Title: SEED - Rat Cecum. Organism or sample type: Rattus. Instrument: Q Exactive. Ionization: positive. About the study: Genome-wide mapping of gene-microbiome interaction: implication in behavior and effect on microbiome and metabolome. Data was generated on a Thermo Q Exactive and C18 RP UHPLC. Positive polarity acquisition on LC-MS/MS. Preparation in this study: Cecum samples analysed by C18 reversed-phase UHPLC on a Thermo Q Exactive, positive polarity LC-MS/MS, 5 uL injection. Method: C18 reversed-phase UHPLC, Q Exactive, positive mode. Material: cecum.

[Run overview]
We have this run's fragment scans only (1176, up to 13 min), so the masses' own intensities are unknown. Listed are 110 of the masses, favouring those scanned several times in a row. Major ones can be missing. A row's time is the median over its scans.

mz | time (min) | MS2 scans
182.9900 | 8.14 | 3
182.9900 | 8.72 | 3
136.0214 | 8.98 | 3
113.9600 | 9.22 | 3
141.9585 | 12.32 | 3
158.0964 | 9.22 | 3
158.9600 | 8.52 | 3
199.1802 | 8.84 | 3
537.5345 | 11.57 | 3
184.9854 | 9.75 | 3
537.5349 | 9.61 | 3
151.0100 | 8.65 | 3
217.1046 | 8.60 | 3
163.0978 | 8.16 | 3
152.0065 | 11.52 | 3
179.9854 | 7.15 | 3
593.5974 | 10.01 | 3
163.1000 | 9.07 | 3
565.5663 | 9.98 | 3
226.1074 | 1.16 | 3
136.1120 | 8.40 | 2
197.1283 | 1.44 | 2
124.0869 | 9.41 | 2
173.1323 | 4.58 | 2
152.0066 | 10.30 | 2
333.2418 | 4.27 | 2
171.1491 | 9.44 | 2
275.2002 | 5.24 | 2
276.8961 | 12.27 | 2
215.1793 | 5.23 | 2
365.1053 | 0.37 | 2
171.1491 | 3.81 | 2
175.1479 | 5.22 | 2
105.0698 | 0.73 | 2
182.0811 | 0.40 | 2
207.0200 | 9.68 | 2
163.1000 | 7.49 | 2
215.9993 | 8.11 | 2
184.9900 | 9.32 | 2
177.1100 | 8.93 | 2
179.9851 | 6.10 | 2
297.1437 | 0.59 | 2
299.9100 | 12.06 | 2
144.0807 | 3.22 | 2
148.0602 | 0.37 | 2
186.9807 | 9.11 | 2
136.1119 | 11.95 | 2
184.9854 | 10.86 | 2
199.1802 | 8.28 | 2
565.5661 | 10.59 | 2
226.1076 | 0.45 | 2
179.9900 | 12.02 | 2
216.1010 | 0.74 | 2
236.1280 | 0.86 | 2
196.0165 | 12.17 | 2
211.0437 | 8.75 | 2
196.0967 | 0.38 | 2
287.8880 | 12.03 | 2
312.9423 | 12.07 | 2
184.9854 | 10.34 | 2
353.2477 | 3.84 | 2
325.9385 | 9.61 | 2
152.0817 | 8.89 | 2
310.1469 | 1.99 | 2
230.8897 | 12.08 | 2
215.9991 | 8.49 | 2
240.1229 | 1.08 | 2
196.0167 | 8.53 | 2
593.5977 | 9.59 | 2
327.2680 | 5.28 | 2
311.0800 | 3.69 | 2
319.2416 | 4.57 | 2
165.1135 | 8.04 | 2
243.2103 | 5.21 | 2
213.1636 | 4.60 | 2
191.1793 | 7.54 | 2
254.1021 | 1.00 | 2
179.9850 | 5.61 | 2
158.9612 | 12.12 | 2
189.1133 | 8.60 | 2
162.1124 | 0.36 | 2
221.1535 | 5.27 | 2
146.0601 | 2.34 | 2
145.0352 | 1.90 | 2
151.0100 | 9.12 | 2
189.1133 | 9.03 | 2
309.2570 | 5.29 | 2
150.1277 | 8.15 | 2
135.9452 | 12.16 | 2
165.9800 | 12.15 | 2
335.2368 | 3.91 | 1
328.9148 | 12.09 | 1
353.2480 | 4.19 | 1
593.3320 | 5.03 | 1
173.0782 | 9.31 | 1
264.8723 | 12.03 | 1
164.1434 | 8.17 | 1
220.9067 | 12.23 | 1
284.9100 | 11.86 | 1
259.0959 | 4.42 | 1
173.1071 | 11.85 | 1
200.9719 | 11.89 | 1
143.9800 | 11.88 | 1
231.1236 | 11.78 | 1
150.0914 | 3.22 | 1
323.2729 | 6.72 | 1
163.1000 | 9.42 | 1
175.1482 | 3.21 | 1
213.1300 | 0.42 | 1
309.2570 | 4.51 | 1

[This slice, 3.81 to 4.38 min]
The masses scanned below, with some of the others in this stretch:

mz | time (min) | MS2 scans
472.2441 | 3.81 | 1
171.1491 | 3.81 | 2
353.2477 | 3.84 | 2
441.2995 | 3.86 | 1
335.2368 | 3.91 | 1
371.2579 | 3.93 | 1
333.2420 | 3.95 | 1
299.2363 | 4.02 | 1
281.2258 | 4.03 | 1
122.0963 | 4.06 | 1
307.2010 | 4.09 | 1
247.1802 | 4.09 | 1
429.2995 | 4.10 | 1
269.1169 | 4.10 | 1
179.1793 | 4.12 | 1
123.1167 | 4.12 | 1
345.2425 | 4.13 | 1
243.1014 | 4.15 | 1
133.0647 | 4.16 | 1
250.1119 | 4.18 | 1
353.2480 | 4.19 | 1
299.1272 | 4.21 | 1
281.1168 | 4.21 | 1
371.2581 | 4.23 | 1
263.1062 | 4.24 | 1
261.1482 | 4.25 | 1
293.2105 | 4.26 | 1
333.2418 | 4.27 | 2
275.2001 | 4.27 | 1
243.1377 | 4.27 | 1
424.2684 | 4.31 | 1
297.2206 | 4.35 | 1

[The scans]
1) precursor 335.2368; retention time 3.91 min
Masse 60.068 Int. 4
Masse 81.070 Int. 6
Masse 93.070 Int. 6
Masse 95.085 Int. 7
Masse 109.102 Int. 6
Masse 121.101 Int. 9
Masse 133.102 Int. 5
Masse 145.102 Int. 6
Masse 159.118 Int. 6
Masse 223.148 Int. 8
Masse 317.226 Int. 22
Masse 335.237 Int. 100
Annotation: Best ion formula, uncertain: C24H31O+. May be an in-source fragment. Estimated probability 0.86.
Peak assignments:
  81.070 = C6H9+
  93.070 = C7H9+
  95.085 = C7H11+
  109.102 = C8H13+
  121.101 = C9H13+
  133.102 = C10H13+
  145.102 = C11H13+
  159.118 = C12H15+
  223.148 = C17H19+
  317.226 = C24H29+ (H2O lost)
  335.237 = C24H31O+ precursor

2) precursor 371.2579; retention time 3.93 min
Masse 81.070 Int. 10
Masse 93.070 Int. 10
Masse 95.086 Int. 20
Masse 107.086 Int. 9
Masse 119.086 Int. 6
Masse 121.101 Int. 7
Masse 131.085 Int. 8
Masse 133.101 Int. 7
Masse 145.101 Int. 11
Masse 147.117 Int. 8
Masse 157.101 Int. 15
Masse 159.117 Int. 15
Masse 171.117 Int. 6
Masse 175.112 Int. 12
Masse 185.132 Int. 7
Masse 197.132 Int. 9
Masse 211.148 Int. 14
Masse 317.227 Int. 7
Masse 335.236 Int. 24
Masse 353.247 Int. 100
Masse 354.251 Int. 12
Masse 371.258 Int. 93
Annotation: Composition C24H35O3+; not identified further. Estimated probability 1.00.
Peak assignments:
  81.070 = C6H9+
  93.070 = C7H9+
  95.086 = C7H11+
  107.086 = C8H11+
  119.086 = C9H11+
  121.101 = C9H13+
  131.085 = C10H11+
  133.101 = C10H13+
  145.101 = C11H13+
  147.117 = C11H15+
  157.101 = C12H13+
  159.117 = C12H15+
  171.117 = C13H15+
  175.112 = C12H15O+
  185.132 = C14H17+
  197.132 = C15H17+
  211.148 = C16H19+
  317.227 = C24H29+ (3 H2O lost)
  335.236 = C24H31O+ (2 H2O lost)
  353.247 = C24H33O2+ (H2O lost)
  371.258 = C24H35O3+ precursor

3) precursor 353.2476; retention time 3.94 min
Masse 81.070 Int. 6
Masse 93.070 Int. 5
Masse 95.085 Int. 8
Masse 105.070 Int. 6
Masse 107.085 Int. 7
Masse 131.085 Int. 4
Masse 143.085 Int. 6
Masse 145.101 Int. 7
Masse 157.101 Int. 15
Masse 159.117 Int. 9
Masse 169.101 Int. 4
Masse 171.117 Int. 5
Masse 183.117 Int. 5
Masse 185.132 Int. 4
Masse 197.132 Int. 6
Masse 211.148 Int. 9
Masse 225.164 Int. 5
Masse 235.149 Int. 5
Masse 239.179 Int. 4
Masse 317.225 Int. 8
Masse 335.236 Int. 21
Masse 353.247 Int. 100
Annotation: Composition C24H33O2+; not identified further. Estimated probability 0.99.
Peak assignments:
  81.070 = C6H9+
  93.070 = C7H9+
  95.085 = C7H11+
  105.070 = C8H9+
  107.085 = C8H11+
  131.085 = C10H11+
  143.085 = C11H11+
  145.101 = C11H13+
  157.101 = C12H13+
  159.117 = C12H15+
  169.101 = C13H13+
  171.117 = C13H15+
  183.117 = C14H15+
  185.132 = C14H17+
  197.132 = C15H17+
  211.148 = C16H19+
  225.164 = C17H21+
  235.149 = C18H19+
  239.179 = C18H23+
  317.225 = C24H29+ (2 H2O lost)
  335.236 = C24H31O+ (H2O lost)
  353.247 = C24H33O2+ precursor

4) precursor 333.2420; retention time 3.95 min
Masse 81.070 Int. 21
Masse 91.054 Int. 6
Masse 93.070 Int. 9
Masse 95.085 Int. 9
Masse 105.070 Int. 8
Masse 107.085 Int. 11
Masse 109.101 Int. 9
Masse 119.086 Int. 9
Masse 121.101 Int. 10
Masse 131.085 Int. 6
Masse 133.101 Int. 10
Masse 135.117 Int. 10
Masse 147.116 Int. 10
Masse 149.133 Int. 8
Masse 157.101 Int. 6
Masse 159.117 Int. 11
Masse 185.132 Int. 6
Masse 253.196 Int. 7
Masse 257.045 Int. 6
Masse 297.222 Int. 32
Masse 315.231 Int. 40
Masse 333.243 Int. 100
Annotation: Likely formula C21H32O3 ([M+H]+, ion C21H33O3+). Estimated probability 0.85. Likely class: Steroids and steroid derivatives.
Peak assignments:
  81.070 = C6H9+
  91.054 = C7H7+
  93.070 = C7H9+
  95.085 = C7H11+
  105.070 = C8H9+
  107.085 = C8H11+
  109.101 = C8H13+
  119.086 = C9H11+
  121.101 = C9H13+
  131.085 = C10H11+
  133.101 = C10H13+
  135.117 = C10H15+
  147.116 = C11H15+
  149.133 = C11H17+
  157.101 = C12H13+
  159.117 = C12H15+
  185.132 = C14H17+
  253.196 = C19H25+
  297.222 = C21H29O+ (2 H2O lost)
  315.231 = C21H31O2+ (H2O lost)
  333.243 = C21H33O3+ precursor

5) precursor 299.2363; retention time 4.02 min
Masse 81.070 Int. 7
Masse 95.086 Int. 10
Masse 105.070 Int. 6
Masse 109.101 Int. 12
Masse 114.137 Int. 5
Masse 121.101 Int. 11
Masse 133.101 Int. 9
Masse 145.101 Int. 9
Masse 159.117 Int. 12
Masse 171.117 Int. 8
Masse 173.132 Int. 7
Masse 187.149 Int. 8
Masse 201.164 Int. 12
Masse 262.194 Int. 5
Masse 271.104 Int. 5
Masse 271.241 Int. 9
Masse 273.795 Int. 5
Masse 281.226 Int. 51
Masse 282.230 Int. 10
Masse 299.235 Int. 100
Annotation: Composition C21H31O+; not identified further. Estimated probability 0.99.
Candidates for C21H30O [M+H]+, with the chance of each:
  0.07 CC1=CC2=CCC3C(CCC4(C)C(C=O)CCC34)C2(C)CC1
  0.04 CC=C(C)C=CC=C(C)C=CC1=C(C)CC(C=O)CC1(C)C
  0.03 CC=C(C)C=CC=C(C)C=CC1=C(C)C(C=O)CCC1(C)C
  0.86 something else
Peak assignments:
  81.070 = C6H9+
  95.086 = C7H11+
  105.070 = C8H9+
  109.101 = C8H13+
  121.101 = C9H13+
  133.101 = C10H13+
  145.101 = C11H13+
  159.117 = C12H15+
  171.117 = C13H15+
  173.132 = C13H17+
  187.149 = C14H19+
  201.164 = C15H21+ (C6H10O lost)
  271.241 = C20H31+ (CO lost)
  281.226 = C21H29+ (H2O lost)
  299.235 = C21H31O+ precursor

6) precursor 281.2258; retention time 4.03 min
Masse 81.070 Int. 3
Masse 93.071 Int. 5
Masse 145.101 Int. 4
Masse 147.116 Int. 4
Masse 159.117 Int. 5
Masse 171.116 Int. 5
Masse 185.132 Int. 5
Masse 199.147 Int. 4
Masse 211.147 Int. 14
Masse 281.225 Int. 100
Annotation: Composition C21H29+; not identified further. Estimated probability 0.99.
Peak assignments:
  81.070 = C6H9+
  93.071 = C7H9+
  145.101 = C11H13+
  147.116 = C11H15+
  159.117 = C12H15+
  171.116 = C13H15+
  185.132 = C14H17+ (C7H12 lost)
  199.147 = C15H19+ (C6H10 lost)
  211.147 = C16H19+ (C5H10 lost)
  281.225 = C21H29+ precursor

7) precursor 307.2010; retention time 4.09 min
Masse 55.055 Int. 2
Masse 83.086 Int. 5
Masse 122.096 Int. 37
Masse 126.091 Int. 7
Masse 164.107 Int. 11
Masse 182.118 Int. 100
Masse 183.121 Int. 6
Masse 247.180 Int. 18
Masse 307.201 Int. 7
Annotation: Best ion formula, uncertain: C17H27N2O3+. Estimated probability 0.51.
Peak assignments:
  83.086 = C6H11+
  122.096 = C8H12N+
  126.091 = C7H12NO+
  164.107 = C10H14NO+
  182.118 = C10H16NO2+
  247.180 = C15H23N2O+ (C2H4O2 lost)
  307.201 = C17H27N2O3+ precursor

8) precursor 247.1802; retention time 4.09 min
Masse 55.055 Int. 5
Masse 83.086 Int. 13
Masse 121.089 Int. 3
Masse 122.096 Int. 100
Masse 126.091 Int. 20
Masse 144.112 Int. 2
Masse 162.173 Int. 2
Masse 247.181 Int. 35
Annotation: Composition C15H23N2O+; not identified further. Estimated probability 0.98.
Peak assignments:
  55.055 = C4H7+
  83.086 = C6H11+
  122.096 = C8H12N+
  126.091 = C7H12NO+
  247.181 = C15H23N2O+ precursor

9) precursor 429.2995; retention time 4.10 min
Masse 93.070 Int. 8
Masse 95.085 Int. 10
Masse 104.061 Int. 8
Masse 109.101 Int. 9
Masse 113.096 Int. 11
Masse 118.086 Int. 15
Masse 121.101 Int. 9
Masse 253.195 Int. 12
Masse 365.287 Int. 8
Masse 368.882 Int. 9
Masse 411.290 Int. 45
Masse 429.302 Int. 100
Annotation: Composition C27H41O4+; not identified further. Estimated probability 0.92. Likely class: Steroids and steroid derivatives.
Candidates for C27H40O4 [M+H]+, with the chance of each:
  0.26 17(20)-Dehydrocryptogenin, CC(C(=O)CCC(C)CO)=C1C(=O)CC2C3CC=C4CC(O)CCC4(C)C3CCC12C
  0.04 CC12CCC(C(=O)O)CC1C1=CC(=O)C3C(CCC4C(C)(C)C(O)CCC34C)C1CC2
  0.70 something else
Peak assignments:
  93.070 = C7H9+
  95.085 = C7H11+
  104.061 = C8H8+•
  109.101 = C8H13+
  113.096 = C7H13O+
  121.101 = C9H13+
  253.195 = C19H25+
  411.290 = C27H39O3+ (H2O lost)
  429.302 = C27H41O4+ precursor

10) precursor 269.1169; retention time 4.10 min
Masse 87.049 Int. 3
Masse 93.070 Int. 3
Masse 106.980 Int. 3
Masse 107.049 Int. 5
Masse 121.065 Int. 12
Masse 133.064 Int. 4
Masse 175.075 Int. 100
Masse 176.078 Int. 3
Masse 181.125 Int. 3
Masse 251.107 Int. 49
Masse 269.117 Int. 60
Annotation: Composition C17H17O3+; not identified further. Estimated probability 1.00.
Peak assignments:
  107.049 = C7H7O+
  121.065 = C8H9O+
  133.064 = C9H9O+
  175.075 = C11H11O2+ (C6H6O lost)
  251.107 = C17H15O2+ (H2O lost)
  269.117 = C17H17O3+ precursor

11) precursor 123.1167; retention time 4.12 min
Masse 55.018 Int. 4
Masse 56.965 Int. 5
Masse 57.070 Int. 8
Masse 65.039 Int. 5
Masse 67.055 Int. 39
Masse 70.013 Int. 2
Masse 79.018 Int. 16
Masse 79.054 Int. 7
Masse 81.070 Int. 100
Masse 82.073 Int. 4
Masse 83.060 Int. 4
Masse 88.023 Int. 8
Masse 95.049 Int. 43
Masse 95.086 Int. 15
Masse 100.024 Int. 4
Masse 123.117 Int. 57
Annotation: Composition C9H15+; not identified further. Estimated probability 1.00.
Peak assignments:
  57.070 = C4H9+ (C5H6 lost)
  65.039 = C5H5+ (C4H10 lost)
  67.055 = C5H7+ (C4H8 lost)
  79.054 = C6H7+ (C3H8 lost)
  81.070 = C6H9+ (C3H6 lost)
  95.086 = C7H11+ (C2H4 lost)
  123.117 = C9H15+ precursor

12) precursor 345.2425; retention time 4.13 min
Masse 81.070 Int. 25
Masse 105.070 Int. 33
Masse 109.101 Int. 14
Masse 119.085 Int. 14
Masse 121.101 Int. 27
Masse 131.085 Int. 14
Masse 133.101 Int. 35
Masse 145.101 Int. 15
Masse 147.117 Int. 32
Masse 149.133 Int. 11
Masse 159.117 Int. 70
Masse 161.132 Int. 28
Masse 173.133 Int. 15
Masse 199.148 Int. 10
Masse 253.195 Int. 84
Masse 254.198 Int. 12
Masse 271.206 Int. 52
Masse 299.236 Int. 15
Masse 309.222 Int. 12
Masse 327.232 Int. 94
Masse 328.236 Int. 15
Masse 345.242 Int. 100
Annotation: Composition C22H33O3+; not identified further. Estimated probability 1.00.
Candidates, with the chance of each:
  0.17 Dinorhyocholic acid, CC(C(=O)O)C1CCC2C3C(O)C(O)C4CC(O)CCC4(C)C3CCC12C as [M+H-2H2O]+
  0.09 CC1C(=O)OC2CC3C4CCC5CC6OC6CC5(C)C4CCC3(C)C21 as [M+H]+
  0.07 CC1C(=O)OC2CC3C4CCC5CC(O)C(O)CC5(C)C4CCC3(C)C21 as [M+H-H2O]+
  0.04 CC(C(=O)O)C1CCC2C3CC(=O)C45CC4CCC5(C)C3CCC12C as [M+H]+
  0.04 CC1C(=O)OC2CC3C4CCC5CC(=O)CCC5(C)C4CCC3(C)C21 as [M+H]+
  0.59 something else
Peak assignments:
  81.070 = C6H9+
  105.070 = C8H9+
  109.101 = C8H13+
  119.085 = C9H11+
  121.101 = C9H13+
  131.085 = C10H11+
  133.101 = C10H13+
  145.101 = C11H13+
  147.117 = C11H15+
  149.133 = C11H17+
  159.117 = C12H15+
  161.132 = C12H17+
  173.133 = C13H17+
  199.148 = C15H19+
  253.195 = C19H25+ (C3H8O3 lost)
  271.206 = C19H27O+ (C3H6O2 lost)
  299.236 = C21H31O+ (CH2O2 lost)
  309.222 = C22H29O+ (2 H2O lost)
  327.232 = C22H31O2+ (H2O lost)
  345.242 = C22H33O3+ precursor

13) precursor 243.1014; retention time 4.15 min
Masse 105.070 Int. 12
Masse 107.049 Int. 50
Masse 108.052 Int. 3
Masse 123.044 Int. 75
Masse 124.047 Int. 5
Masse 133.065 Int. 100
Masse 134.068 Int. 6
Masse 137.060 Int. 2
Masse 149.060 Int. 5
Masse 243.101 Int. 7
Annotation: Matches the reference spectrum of Equol. Formula C15H14O3, ion [M+H]+, structure Oc1ccc(C2COc3cc(O)ccc3C2)cc1.
Peak assignments:
  105.070 = C8H9+
  107.049 = C7H7O+ hydroxybenzyl
  123.044 = C7H7O2+
  133.065 = C9H9O+
  137.060 = C8H9O2+
  149.060 = C9H9O2+ (*C1COc2cc(O)ccc2C1)
  243.101 = C15H15O3+ precursor

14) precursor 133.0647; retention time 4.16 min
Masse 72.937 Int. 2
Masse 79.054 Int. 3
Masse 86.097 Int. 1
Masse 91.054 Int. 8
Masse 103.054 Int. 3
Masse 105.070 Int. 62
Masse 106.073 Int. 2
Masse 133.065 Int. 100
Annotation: Composition C9H9O+; not identified further. Estimated probability 1.00.
Peak assignments:
  79.054 = C6H7+ (C3H2O lost)
  91.054 = C7H7+ (C2H2O lost)
  103.054 = C8H7+ (CH2O lost)
  105.070 = C8H9+ (CO lost)
  133.065 = C9H9O+ precursor

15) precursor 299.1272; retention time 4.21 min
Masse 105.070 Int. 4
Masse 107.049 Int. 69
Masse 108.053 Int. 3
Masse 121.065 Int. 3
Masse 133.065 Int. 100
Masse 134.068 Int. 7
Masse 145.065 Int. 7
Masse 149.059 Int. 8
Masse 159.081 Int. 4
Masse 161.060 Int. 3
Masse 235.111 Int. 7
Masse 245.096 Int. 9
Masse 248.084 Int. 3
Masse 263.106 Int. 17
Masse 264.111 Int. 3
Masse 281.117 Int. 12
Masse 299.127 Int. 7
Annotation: [M+H]+ of Enterolactone (C18H18O4); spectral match. c1(O)cccc(CC2COC(=O)C2Cc2cccc(O)c2)c1.
Peak assignments:
  105.070 = C8H9+
  107.049 = C7H7O+ (*Cc1cccc(O)c1)
  121.065 = C8H9O+
  133.065 = C9H9O+
  145.065 = C10H9O+
  149.059 = C9H9O2+
  159.081 = C11H11O+
  161.060 = C10H9O2+
  235.111 = C17H15O+ (CH2O2 + H2O lost)
  245.096 = C18H13O+ (3 H2O lost)
  263.106 = C18H15O2+ (2 H2O lost)
  281.117 = C18H17O3+ (H2O lost)
  299.127 = C18H19O4+ precursor

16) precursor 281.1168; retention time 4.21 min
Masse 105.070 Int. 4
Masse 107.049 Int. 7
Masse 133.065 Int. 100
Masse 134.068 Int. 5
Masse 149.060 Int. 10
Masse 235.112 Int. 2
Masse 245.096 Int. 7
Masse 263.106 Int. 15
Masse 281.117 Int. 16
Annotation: Appears at about the same time as scan 15, and the two masses fit one molecule, C18H18O4, as [M+H]+ there and [M+H-H2O]+ here. That would make the ion C18H17O3+.
Peak assignments:
  107.049 = C7H7O+
  133.065 = C9H9O+
  149.060 = C9H9O2+
  245.096 = C18H13O+ (2 H2O lost)
  263.106 = C18H15O2+ (H2O lost)
  281.117 = C18H17O3+ precursor

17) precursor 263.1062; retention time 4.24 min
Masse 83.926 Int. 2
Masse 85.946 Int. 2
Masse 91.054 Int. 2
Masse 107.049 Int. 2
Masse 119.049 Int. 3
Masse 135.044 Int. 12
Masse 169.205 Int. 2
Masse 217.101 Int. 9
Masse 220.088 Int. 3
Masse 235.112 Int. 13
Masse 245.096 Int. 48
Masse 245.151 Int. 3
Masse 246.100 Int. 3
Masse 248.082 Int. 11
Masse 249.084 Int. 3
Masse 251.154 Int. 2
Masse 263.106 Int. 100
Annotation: Appears at about the same time as scan 15, and the two masses fit one molecule, C18H18O4, as [M+H]+ there and [M+H-2H2O]+ here. That would make the ion C18H15O2+.
Peak assignments:
  91.054 = C7H7+
  107.049 = C7H7O+
  119.049 = C8H7O+
  135.044 = C8H7O2+
  217.101 = C17H13+ (CH2O2 lost)
  235.112 = C17H15O+ (CO lost)
  245.096 = C18H13O+ (H2O lost)
  248.082 = C17H12O2+•
  263.106 = C18H15O2+ precursor

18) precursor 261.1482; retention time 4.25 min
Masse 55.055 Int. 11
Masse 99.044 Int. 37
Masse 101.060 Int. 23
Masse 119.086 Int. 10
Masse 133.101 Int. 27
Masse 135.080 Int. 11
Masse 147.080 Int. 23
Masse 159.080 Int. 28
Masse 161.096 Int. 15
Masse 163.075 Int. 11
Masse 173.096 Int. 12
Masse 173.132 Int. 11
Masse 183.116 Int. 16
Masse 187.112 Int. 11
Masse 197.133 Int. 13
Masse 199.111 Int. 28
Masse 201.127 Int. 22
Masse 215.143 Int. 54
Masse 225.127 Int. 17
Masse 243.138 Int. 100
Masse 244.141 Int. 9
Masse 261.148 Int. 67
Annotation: Likely formula C16H20O3 ([M+H]+, ion C16H21O3+). Estimated probability 0.81.
Candidates, with the chance of each:
  0.07 CC(O)C=CC1C=CC(=O)C1=CCCCCCC(=O)O as [M+H-H2O]+
  0.05 CC=CCC1C=CC(=O)C1=CCC1CCCC(=O)O1 as [M+H]+
  0.88 something else
Peak assignments:
  55.055 = C4H7+
  99.044 = C5H7O2+
  101.060 = C5H9O2+
  119.086 = C9H11+
  133.101 = C10H13+
  135.080 = C9H11O+
  147.080 = C10H11O+
  159.080 = C11H11O+
  161.096 = C11H13O+
  163.075 = C10H11O2+ (C6H10O lost)
  173.096 = C12H13O+ (C4H8O2 lost)
  173.132 = C13H17+ (C3H4O3 lost)
  183.116 = C14H15+ (C2H6O3 lost)
  187.112 = C13H15O+ (C3H6O2 lost)
  197.133 = C15H17+ (CH2O2 + H2O lost)
  199.111 = C14H15O+ (C2H6O2 lost)
  201.127 = C14H17O+ (C2H4O2 lost)
  215.143 = C15H19O+ (CH2O2 lost)
  225.127 = C16H17O+ (2 H2O lost)
  243.138 = C16H19O2+ (H2O lost)
  261.148 = C16H21O3+ precursor

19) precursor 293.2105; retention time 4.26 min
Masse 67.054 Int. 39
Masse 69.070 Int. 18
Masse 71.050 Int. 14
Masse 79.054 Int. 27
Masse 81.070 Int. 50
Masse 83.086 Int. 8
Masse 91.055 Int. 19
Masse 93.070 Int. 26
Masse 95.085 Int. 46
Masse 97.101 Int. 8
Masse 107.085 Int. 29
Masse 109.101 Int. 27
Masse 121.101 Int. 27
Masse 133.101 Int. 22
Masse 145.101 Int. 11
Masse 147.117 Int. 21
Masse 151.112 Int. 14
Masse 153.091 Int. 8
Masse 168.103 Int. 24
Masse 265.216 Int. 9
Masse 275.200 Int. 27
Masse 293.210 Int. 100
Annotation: Composition C18H29O3+; not identified further. Estimated probability 1.00.
Peak assignments:
  67.054 = C5H7+
  69.070 = C5H9+
  71.050 = C4H7O+
  79.054 = C6H7+
  81.070 = C6H9+
  83.086 = C6H11+
  91.055 = C7H7+
  93.070 = C7H9+
  95.085 = C7H11+
  97.101 = C7H13+
  107.085 = C8H11+
  109.101 = C8H13+
  121.101 = C9H13+
  133.101 = C10H13+
  145.101 = C11H13+
  147.117 = C11H15+
  151.112 = C10H15O+
  153.091 = C9H13O2+
  265.216 = C17H29O2+ (CO lost)
  275.200 = C18H27O2+ (H2O lost)
  293.210 = C18H29O3+ precursor

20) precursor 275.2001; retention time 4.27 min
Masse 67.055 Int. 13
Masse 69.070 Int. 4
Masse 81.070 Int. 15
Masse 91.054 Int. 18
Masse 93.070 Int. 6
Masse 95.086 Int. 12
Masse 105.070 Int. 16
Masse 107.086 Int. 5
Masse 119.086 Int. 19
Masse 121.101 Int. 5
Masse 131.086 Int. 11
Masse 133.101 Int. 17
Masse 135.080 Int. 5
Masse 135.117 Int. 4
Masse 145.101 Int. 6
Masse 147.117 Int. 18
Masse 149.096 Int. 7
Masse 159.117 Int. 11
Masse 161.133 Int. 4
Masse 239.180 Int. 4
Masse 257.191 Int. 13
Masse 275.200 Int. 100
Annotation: Composition C18H27O2+; not identified further. Estimated probability 1.00.
Peak assignments:
  67.055 = C5H7+
  69.070 = C5H9+
  81.070 = C6H9+
  91.054 = C7H7+
  93.070 = C7H9+
  95.086 = C7H11+
  105.070 = C8H9+
  107.086 = C8H11+
  119.086 = C9H11+
  121.101 = C9H13+
  131.086 = C10H11+
  133.101 = C10H13+
  135.080 = C9H11O+
  135.117 = C10H15+
  145.101 = C11H13+
  147.117 = C11H15+
  149.096 = C10H13O+
  159.117 = C12H15+
  161.133 = C12H17+
  275.200 = C18H27O2+ precursor

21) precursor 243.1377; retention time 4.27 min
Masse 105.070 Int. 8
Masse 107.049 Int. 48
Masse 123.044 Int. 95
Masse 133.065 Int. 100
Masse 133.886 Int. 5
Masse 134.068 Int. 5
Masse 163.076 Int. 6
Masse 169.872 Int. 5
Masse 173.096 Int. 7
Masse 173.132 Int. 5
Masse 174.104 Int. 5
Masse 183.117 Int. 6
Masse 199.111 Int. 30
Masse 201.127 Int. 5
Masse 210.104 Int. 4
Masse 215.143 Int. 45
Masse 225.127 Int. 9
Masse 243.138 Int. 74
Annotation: Comes out with scan 18, and the two masses fit one molecule, C16H20O3, as [M+H]+ there and [M+H-H2O]+ here. The ion is then C16H19O2+.
Peak assignments:
  105.070 = C8H9+
  107.049 = C7H7O+
  123.044 = C7H7O2+
  133.065 = C9H9O+
  163.076 = C10H11O2+ (C6H8 lost)
  173.096 = C12H13O+ (C4H6O lost)
  173.132 = C13H17+ (C3H2O2 lost)
  183.117 = C14H15+ (C2H4O2 lost)
  199.111 = C14H15O+ (C2H4O lost)
  201.127 = C14H17O+ (C2H2O lost)
  215.143 = C15H19O+ (CO lost)
  225.127 = C16H17O+ (H2O lost)
  243.138 = C16H19O2+ precursor

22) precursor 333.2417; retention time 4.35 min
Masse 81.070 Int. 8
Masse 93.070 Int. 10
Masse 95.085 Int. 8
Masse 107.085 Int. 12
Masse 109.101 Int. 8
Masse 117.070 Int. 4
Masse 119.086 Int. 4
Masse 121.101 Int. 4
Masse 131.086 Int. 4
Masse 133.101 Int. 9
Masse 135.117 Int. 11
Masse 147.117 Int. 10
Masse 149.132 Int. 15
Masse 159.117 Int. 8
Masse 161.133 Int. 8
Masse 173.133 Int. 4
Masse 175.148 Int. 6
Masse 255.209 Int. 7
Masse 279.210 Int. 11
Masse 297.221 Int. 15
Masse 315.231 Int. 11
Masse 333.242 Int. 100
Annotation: Likely formula C21H32O3 ([M+H]+, ion C21H33O3+). Estimated probability 0.92.
Candidates for C21H32O3 [M+H]+, with the chance of each:
  0.10 CC12CCC3C(CCC4CC(O)CCC43C)C1CC=C2C(=O)CO (in silico)
  0.07 Alfaxalone, CC(=O)C1CCC2C3CCC4CC(O)CCC4(C)C3C(=O)CC12C
  0.06 CC(=O)C1=CC(O)C2C3CCC4CC(O)CCC4(C)C3CCC12C
  0.04 CC(=O)C1CC2C3CCC4CC(O)CCC4(C)C3CCC2(C)C1=O
  0.03 CC(=O)C12OC1CC1C3CCC4CC(O)CCC4(C)C3CCC12C
  0.70 something else
Peak assignments:
  81.070 = C6H9+
  93.070 = C7H9+
  95.085 = C7H11+
  107.085 = C8H11+
  109.101 = C8H13+
  117.070 = C9H9+
  119.086 = C9H11+
  121.101 = C9H13+
  131.086 = C10H11+
  133.101 = C10H13+
  135.117 = C10H15+
  147.117 = C11H15+
  149.132 = C11H17+
  159.117 = C12H15+
  161.133 = C12H17+
  173.133 = C13H17+
  175.148 = C13H19+
  279.210 = C21H27+ (3 H2O lost)
  297.221 = C21H29O+ (2 H2O lost)
  315.231 = C21H31O2+ (H2O lost)
  333.242 = C21H33O3+ precursor

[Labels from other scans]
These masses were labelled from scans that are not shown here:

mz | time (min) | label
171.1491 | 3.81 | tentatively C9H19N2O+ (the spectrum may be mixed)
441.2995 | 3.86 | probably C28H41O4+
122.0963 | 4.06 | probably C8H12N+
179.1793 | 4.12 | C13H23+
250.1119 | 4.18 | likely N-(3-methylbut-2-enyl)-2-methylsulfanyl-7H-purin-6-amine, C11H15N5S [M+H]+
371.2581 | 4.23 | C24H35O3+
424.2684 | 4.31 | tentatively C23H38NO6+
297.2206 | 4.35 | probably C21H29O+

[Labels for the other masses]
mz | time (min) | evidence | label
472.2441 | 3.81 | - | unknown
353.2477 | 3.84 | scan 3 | C24H33O2+
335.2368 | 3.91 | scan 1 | tentatively C24H31O+
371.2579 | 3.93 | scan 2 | C24H35O3+
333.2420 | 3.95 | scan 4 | probably C21H32O3 [M+H]+
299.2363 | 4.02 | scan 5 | C21H31O+
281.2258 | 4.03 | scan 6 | C21H29+
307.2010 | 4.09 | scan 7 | tentatively C17H27N2O3+
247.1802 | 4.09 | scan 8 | C15H23N2O+
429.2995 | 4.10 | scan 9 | C27H41O4+
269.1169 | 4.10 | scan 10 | C17H17O3+
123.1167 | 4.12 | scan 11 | C9H15+
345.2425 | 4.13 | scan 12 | C22H33O3+
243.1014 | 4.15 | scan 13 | putatively Equol, C15H14O3 [M+H]+
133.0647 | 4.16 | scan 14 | C9H9O+
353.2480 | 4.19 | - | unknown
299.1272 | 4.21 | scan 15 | putatively Enterolactone, C18H18O4 [M+H]+
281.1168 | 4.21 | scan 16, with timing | probably [M+H-H2O]+ of the molecule that gives 299.1272 (putatively Enterolactone)
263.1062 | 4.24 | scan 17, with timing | probably [M+H-2H2O]+ of the molecule that gives 299.1272 (putatively Enterolactone)
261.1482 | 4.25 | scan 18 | probably C16H20O3 [M+H]+
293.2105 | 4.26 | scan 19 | C18H29O3+
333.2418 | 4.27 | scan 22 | probably C21H32O3 [M+H]+
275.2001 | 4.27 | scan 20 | C18H27O2+
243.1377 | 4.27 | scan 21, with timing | probably [M+H-H2O]+ of the molecule that gives 261.1482 (C16H20O3)

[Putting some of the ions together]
- At 4.21 min, 3 masses probably come from one molecule, putatively Enterolactone (C18H18O4): 299.1272 [M+H]+, 281.1168 [M+H-H2O]+ and 263.1062 [M+H-2H2O]+.
- At 4.25 min, 2 masses probably come from one molecule, C16H20O3: 261.1482 [M+H]+ and 243.1377 [M+H-H2O]+.